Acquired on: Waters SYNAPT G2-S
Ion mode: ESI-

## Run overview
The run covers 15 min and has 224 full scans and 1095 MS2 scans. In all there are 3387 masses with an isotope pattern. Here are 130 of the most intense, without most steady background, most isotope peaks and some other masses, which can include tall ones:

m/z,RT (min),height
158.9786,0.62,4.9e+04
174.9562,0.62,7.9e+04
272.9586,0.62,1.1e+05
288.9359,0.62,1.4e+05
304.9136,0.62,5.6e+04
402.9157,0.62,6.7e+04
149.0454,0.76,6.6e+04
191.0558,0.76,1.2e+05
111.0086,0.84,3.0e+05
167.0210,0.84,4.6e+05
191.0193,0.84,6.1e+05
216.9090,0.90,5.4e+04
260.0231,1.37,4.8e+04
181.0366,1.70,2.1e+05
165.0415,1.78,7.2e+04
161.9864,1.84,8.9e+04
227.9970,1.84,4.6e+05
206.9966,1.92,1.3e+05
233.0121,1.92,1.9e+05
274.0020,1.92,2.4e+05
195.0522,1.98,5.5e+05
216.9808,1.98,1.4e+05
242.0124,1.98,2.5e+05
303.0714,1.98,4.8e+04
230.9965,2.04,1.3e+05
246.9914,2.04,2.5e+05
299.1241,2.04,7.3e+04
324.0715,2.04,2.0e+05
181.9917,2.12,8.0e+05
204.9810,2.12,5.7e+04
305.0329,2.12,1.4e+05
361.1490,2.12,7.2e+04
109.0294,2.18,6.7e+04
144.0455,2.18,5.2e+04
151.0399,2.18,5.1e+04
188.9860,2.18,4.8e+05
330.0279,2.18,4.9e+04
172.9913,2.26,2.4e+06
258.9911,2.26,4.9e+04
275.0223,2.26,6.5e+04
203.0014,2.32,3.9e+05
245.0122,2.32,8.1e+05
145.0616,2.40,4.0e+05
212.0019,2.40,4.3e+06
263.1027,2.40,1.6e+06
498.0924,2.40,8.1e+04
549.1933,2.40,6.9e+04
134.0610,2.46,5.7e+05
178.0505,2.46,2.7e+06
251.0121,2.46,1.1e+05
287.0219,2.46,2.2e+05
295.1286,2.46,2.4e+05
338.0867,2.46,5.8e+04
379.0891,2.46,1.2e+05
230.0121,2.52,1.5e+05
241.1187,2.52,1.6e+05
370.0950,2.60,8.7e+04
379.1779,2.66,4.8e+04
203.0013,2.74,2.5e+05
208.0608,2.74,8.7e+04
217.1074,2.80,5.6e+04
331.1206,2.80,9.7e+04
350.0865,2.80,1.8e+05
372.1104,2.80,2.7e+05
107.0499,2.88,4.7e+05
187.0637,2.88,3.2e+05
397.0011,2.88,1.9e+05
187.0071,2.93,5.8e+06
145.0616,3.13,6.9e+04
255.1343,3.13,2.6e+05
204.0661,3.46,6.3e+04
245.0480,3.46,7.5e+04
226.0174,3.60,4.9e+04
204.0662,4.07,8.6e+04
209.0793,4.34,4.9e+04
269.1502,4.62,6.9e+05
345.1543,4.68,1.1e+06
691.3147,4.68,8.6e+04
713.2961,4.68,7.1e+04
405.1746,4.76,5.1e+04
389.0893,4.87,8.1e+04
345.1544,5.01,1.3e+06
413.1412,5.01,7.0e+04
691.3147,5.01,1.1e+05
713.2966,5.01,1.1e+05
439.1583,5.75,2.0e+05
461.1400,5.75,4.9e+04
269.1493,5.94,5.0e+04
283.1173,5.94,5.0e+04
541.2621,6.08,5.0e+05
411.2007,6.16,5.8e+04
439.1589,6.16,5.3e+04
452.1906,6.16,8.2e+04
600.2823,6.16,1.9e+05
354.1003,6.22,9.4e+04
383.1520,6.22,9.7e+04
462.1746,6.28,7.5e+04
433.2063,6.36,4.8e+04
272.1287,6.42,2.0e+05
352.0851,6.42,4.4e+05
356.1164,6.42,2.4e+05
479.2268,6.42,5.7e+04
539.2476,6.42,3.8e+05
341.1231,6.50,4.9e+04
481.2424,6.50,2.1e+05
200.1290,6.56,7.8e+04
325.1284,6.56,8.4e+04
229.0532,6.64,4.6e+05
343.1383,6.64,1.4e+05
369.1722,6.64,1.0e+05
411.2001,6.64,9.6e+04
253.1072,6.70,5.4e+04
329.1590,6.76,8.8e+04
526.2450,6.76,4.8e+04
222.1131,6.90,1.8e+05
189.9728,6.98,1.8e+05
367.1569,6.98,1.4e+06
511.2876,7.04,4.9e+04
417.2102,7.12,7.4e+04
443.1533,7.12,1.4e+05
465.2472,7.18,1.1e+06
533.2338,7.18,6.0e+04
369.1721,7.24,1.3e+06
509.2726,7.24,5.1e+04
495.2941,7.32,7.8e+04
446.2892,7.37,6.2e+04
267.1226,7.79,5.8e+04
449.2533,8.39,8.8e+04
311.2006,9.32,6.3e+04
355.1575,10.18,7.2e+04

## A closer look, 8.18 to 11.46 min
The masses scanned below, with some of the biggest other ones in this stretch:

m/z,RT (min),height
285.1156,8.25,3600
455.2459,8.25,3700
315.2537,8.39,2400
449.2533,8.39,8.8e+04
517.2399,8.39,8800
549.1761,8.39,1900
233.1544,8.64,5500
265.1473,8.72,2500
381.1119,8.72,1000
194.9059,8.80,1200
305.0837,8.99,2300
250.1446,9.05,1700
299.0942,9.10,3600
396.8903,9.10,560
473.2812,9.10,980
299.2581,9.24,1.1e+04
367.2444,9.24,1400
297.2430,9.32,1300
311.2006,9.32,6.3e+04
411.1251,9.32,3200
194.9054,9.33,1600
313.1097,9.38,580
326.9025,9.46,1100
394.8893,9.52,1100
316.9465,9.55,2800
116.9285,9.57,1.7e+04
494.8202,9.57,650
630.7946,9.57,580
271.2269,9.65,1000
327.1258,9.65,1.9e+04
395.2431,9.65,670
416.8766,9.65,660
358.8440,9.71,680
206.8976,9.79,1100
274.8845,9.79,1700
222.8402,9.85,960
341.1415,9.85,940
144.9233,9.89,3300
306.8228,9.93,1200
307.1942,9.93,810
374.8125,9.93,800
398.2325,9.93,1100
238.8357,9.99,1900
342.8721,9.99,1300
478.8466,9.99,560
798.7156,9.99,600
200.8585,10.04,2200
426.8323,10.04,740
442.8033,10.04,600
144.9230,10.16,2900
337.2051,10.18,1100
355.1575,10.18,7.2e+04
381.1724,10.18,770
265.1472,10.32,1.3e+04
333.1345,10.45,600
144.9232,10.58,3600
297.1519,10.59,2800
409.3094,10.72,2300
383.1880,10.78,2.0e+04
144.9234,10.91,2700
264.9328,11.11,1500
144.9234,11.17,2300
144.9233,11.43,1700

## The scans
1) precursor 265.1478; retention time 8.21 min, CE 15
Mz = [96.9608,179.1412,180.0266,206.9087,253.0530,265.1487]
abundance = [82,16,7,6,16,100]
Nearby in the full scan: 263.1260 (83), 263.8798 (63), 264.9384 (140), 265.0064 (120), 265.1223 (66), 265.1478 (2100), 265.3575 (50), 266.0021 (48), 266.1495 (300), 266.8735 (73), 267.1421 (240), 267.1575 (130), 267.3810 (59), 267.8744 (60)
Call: Likely formula C12H26O4S ([M-H]-, ion C12H25O4S-). (p = 0.84). Class: Organic sulfuric acids and derivatives.
Ranked candidates for C12H26O4S [M-H]-: Dodecyl sulfate, CCCCCCCCCCCCOS(=O)(=O)O (0.37) | dodecan-5-yl hydrogen sulfate, CCCCCCCC(CCCC)OS(=O)(=O)O (0.05) | dodecan-4-yl hydrogen sulfate, CCCCCCCCC(CCC)OS(=O)(=O)O (0.04) | not listed (0.54)
Fragment ions: 96.9608: HO4S- | 265.1487: C12H25O4S- (precursor)

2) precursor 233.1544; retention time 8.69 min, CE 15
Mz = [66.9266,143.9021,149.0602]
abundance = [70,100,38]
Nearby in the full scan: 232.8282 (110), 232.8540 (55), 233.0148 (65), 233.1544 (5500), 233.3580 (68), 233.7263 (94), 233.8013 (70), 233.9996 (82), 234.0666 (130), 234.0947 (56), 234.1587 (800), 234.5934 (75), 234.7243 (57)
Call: Ion formula probably C15H21O2-. Some main peaks are unassigned, so the spectrum may be mixed.

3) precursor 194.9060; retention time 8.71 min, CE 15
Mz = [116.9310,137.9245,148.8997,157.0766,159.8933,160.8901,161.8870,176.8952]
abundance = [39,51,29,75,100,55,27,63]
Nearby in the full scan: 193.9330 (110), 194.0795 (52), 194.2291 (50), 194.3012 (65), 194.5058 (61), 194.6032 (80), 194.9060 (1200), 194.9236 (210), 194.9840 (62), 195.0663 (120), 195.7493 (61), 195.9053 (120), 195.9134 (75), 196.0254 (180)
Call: Likely inorganic or metal-containing ion. A better scan would help confirm this. (p = 0.78)

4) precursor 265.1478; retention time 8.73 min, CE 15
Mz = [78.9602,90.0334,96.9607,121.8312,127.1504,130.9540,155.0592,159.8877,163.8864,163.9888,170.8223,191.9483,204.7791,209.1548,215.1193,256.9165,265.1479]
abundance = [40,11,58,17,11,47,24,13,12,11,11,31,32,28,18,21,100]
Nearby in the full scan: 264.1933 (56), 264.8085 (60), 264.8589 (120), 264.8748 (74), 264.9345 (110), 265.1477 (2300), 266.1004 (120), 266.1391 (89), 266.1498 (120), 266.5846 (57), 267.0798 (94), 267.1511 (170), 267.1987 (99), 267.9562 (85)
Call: Ion formula probably C12H25O4S-. A better scan would help confirm this. Some main peaks are unassigned, so the spectrum may be mixed.

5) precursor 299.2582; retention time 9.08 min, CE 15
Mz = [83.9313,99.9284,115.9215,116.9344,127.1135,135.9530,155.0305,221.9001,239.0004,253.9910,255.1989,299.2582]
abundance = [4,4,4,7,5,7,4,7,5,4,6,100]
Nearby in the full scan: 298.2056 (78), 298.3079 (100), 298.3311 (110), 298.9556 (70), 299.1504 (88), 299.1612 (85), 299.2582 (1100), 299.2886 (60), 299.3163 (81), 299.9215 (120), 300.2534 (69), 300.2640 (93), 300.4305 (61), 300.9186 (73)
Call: Ion formula probably C18H35O3-. A better scan would help confirm this. The spectrum may be mixed.

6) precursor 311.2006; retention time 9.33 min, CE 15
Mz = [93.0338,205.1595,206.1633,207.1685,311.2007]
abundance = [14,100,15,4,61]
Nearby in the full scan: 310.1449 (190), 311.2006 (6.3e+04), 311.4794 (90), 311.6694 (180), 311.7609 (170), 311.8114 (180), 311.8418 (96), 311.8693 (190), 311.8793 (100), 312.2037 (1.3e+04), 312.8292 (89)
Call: Likely formula C21H28O2 ([M-H]-, ion C21H27O2-). (p = 0.98). Class: Benzene and substituted derivatives.
Ranked candidates for C21H28O2 [M-H]-: CC(C)(C)c1cc(Cc2ccccc2O)c(O)c(C(C)(C)C)c1 (in silico) (0.14) | 2,6-ditert-butyl-4-[(2-hydroxyphenyl)methyl]phenol, CC(C)(C)c1cc(Cc2ccccc2O)cc(C(C)(C)C)c1O (0.09) | not listed (0.77)
Fragment ions: 93.0338: C6H5O- | 205.1595: C14H21O- | 311.2007: C21H27O2- (precursor)

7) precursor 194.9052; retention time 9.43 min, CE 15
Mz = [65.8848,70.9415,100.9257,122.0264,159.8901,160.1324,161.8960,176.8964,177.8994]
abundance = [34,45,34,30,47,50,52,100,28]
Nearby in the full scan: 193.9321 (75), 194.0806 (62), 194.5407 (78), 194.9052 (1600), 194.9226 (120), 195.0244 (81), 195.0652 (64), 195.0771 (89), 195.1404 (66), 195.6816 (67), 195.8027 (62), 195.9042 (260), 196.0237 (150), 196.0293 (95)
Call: Likely inorganic or metal-containing ion. A better scan would help confirm this. (p = 0.78)

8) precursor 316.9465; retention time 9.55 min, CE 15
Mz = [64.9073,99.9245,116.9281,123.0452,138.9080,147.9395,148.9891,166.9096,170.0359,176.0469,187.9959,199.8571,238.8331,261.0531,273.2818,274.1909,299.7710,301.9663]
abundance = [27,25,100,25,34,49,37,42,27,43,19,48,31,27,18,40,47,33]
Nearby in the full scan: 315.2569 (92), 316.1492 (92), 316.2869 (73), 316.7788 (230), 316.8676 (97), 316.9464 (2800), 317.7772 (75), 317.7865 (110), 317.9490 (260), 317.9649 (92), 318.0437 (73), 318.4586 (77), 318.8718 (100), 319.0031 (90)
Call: Likely inorganic or metal-containing ion. A better scan would help confirm this. (p = 0.78)

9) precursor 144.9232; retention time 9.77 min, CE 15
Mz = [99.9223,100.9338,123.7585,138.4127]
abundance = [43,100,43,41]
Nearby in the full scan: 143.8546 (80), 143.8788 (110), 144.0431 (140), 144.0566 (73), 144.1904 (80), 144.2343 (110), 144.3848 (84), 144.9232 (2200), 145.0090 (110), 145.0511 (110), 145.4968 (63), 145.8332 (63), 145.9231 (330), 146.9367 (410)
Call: Likely inorganic or metal-containing ion. A better scan would help confirm this. (p = 0.77)

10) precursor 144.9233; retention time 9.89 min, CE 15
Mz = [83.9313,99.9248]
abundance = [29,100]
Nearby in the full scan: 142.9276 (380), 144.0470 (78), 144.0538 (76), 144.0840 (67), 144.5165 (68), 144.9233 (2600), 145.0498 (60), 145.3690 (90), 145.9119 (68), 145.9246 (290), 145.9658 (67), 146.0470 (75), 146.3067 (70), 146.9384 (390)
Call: Likely inorganic or metal-containing ion. A better scan would help confirm this. (p = 0.78)

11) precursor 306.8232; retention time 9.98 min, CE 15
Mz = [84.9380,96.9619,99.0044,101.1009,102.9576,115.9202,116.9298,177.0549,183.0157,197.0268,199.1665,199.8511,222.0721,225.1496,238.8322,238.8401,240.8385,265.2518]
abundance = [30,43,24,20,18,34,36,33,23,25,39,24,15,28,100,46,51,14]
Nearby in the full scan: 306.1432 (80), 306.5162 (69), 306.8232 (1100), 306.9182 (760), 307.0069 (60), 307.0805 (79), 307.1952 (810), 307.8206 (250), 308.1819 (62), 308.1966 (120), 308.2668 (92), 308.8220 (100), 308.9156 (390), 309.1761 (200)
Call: Likely inorganic or metal-containing ion. A better scan would help confirm this. (p = 0.78) The spectrum may be mixed.

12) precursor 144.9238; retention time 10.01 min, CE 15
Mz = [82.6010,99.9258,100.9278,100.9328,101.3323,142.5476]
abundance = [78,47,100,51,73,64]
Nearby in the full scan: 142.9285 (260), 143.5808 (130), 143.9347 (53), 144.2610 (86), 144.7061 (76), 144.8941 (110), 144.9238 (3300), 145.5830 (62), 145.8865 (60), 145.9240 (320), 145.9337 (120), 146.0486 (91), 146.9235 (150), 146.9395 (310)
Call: Likely inorganic or metal-containing ion. A better scan would help confirm this. (p = 0.78)

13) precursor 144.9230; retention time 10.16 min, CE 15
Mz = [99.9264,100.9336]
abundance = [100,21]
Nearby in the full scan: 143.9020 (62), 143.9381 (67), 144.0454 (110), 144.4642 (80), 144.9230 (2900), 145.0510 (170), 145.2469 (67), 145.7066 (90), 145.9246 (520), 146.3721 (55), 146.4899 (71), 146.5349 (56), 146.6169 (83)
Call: Likely inorganic or metal-containing ion. A better scan would help confirm this. (p = 0.78)

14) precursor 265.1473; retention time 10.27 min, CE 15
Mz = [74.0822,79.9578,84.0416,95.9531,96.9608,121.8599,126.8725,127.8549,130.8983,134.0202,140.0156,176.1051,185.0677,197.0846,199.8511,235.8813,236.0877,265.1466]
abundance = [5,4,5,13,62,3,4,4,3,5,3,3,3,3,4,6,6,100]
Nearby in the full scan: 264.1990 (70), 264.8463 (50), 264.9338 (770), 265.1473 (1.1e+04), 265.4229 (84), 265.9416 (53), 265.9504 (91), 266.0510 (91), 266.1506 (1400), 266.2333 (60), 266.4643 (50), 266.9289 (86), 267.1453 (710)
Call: Likely formula C12H26O4S ([M-H]-, ion C12H25O4S-). (p = 0.87). Class: Organic sulfuric acids and derivatives.
Ranked candidates for C12H26O4S [M-H]-: Dodecyl sulfate, CCCCCCCCCCCCOS(=O)(=O)O (0.22) | 7-methylundecyl hydrogen sulfate, CCCCC(C)CCCCCCOS(=O)(=O)O (0.08) | 2-ethyldecyl hydrogen sulfate, CCCCCCCCC(CC)COS(=O)(=O)O (0.07) | 6-methylundecyl hydrogen sulfate, CCCCCC(C)CCCCCOS(=O)(=O)O (0.06) | 2-propylnonyl hydrogen sulfate, CCCCCCCC(CCC)COS(=O)(=O)O (0.05) | not listed (0.52)
Fragment ions: 96.9608: HO4S- | 197.0846: C7H17O4S- loss of C5H8 | 265.1466: C12H25O4S- (precursor)

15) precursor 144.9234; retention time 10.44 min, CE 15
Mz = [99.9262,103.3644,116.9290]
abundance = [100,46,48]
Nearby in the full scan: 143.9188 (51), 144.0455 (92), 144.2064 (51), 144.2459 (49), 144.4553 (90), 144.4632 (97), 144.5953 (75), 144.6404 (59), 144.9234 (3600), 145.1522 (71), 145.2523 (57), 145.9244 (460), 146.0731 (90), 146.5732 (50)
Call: Likely metal adduct ion. (p = 0.77)

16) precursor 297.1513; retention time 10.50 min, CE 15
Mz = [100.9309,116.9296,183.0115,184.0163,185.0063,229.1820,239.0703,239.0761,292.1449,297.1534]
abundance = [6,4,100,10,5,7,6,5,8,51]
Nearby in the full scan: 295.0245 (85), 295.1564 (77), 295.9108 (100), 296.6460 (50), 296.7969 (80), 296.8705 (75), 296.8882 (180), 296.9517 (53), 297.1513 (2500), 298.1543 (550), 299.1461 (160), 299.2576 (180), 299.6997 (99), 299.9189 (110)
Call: Likely formula C16H26O3S ([M-H]-, ion C16H25O3S-). (p = 0.81). Class: Benzene and substituted derivatives.
Ranked candidates for C16H26O3S [M-H]-: 4-decan-5-ylbenzenesulfonic acid, CCCCCC(CCCC)c1ccc(S(=O)(=O)O)cc1 (0.10) | 4-(7-methylnonan-3-yl)benzenesulfonic acid, CCC(C)CCCC(CC)c1ccc(S(=O)(=O)O)cc1 (0.06) | 4-decan-3-ylbenzenesulfonic acid, CCCCCCCC(CC)c1ccc(S(=O)(=O)O)cc1 (0.05) | not listed (0.79)
Fragment ions: 183.0115: C8H7O3S- | 239.0761: C12H15O3S- loss of C4H10 | 297.1534: C16H25O3S- (precursor)

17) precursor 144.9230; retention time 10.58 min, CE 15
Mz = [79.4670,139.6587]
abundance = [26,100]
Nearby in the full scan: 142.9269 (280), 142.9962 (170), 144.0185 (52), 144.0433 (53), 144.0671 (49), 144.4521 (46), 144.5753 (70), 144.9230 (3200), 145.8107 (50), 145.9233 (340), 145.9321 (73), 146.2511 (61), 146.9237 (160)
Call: Likely inorganic or metal-containing ion. A better scan would help confirm this. (p = 0.77)

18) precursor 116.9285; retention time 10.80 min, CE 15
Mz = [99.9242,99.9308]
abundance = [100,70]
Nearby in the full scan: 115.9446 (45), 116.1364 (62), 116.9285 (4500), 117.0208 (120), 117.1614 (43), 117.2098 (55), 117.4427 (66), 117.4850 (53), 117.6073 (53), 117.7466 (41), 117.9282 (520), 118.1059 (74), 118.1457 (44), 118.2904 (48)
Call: Likely inorganic or metal-containing ion. A better scan would help confirm this. (p = 0.78)

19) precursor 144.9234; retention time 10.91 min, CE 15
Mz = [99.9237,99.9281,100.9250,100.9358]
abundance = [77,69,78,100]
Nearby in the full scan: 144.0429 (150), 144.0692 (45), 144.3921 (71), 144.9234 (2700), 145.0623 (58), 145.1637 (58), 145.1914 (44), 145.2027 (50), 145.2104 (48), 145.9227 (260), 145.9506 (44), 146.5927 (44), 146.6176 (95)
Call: Likely inorganic or metal-containing ion. A better scan would help confirm this. (p = 0.75)

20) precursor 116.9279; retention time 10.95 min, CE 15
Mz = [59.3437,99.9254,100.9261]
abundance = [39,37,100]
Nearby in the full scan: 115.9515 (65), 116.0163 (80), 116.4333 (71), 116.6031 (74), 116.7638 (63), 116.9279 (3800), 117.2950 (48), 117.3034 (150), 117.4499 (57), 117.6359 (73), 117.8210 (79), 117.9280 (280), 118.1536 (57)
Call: Likely inorganic or metal-containing ion. (p = 0.80)

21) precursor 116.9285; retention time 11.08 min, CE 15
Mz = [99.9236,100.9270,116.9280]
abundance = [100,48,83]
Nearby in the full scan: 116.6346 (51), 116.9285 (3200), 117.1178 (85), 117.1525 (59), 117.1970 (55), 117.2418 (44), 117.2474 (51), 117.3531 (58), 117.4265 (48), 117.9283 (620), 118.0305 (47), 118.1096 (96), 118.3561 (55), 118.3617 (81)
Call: Likely inorganic or metal-containing ion. A better scan would help confirm this. (p = 0.78)

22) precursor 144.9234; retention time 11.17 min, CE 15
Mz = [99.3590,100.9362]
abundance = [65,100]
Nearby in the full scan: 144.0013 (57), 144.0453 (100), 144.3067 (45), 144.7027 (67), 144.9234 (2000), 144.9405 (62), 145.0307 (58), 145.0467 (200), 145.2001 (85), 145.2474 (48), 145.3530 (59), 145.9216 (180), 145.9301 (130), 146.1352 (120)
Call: Likely inorganic or metal-containing ion. A better scan would help confirm this. (p = 0.76)

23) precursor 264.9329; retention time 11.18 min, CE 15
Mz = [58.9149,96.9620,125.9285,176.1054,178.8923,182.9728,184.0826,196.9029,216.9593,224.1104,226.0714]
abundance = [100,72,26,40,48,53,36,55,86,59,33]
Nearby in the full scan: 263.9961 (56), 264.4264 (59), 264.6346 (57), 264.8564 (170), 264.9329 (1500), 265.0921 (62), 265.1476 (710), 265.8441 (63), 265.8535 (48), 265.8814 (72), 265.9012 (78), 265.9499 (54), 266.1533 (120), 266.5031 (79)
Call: Likely inorganic or metal-containing ion. A better scan would help confirm this. (p = 0.78) The spectrum may be mixed.

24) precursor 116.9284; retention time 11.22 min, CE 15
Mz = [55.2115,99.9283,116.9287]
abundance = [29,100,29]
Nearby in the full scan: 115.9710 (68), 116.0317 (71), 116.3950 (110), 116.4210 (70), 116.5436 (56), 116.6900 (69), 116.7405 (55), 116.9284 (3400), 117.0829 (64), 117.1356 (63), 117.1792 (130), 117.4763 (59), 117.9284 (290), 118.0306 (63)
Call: Likely inorganic or metal-containing ion. A better scan would help confirm this. (p = 0.77)

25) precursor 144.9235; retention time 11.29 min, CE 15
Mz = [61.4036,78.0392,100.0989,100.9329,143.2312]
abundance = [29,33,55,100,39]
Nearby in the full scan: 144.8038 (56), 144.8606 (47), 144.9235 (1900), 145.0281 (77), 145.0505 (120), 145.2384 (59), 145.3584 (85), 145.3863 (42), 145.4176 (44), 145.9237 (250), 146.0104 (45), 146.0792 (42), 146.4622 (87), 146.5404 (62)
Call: Likely inorganic or metal-containing ion. A better scan would help confirm this. (p = 0.74)

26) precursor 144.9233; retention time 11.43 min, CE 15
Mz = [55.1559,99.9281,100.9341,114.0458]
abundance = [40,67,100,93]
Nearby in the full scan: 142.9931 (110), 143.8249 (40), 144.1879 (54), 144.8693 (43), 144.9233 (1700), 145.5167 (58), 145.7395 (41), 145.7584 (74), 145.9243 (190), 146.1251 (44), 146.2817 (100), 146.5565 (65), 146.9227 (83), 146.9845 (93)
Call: Likely inorganic or metal-containing ion. A better scan would help confirm this. (p = 0.78)

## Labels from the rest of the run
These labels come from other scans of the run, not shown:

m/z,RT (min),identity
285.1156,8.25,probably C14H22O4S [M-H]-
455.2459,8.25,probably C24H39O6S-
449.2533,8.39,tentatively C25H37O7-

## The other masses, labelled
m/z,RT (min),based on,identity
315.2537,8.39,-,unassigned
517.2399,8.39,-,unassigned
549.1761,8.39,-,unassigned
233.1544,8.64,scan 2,tentatively C15H21O2- (the spectrum may be mixed)
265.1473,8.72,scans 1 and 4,probably C12H26O4S [M-H]-
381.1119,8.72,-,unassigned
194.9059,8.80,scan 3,probably an inorganic or metal-containing ion
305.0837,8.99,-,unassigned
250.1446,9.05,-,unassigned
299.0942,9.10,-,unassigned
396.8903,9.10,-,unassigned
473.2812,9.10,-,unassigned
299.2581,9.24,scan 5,tentatively C18H35O3- (the spectrum may be mixed)
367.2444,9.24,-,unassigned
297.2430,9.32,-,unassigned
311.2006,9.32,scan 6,probably C21H28O2 [M-H]-
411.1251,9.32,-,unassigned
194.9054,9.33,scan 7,probably an inorganic or metal-containing ion
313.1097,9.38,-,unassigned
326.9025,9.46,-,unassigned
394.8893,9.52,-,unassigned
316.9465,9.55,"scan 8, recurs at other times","probably an inorganic or metal-containing ion (perhaps background, or a peak's tail)"
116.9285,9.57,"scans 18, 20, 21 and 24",probably an inorganic or metal-containing ion
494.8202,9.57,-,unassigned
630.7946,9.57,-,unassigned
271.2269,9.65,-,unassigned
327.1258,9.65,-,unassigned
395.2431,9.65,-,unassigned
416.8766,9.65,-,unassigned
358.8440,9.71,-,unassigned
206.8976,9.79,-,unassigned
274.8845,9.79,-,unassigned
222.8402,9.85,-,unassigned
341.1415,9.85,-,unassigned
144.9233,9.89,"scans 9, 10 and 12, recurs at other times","probably an inorganic or metal-containing ion (perhaps background, or a peak's tail)"
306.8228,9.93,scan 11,probably an inorganic or metal-containing ion
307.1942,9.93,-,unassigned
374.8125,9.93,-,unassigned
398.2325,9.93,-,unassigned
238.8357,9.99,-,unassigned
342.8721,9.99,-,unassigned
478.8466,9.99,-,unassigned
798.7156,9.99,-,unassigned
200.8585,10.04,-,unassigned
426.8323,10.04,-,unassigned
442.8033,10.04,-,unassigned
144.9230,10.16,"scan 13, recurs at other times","probably an inorganic or metal-containing ion (perhaps background, or a peak's tail)"
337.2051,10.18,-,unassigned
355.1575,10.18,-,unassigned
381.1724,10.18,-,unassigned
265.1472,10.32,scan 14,probably C12H26O4S [M-H]-
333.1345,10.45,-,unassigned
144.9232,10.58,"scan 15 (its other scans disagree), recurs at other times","probably a metal adduct ion (perhaps background, or a peak's tail)"
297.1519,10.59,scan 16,probably C16H26O3S [M-H]-
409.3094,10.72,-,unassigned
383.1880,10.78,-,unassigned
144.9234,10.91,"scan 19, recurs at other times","probably an inorganic or metal-containing ion (perhaps background, or a peak's tail)"
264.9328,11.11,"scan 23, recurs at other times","probably an inorganic or metal-containing ion (perhaps background, or a peak's tail)"
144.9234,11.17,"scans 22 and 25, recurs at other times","probably an inorganic or metal-containing ion (perhaps background, or a peak's tail)"
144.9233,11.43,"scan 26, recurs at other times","probably an inorganic or metal-containing ion (perhaps background, or a peak's tail)"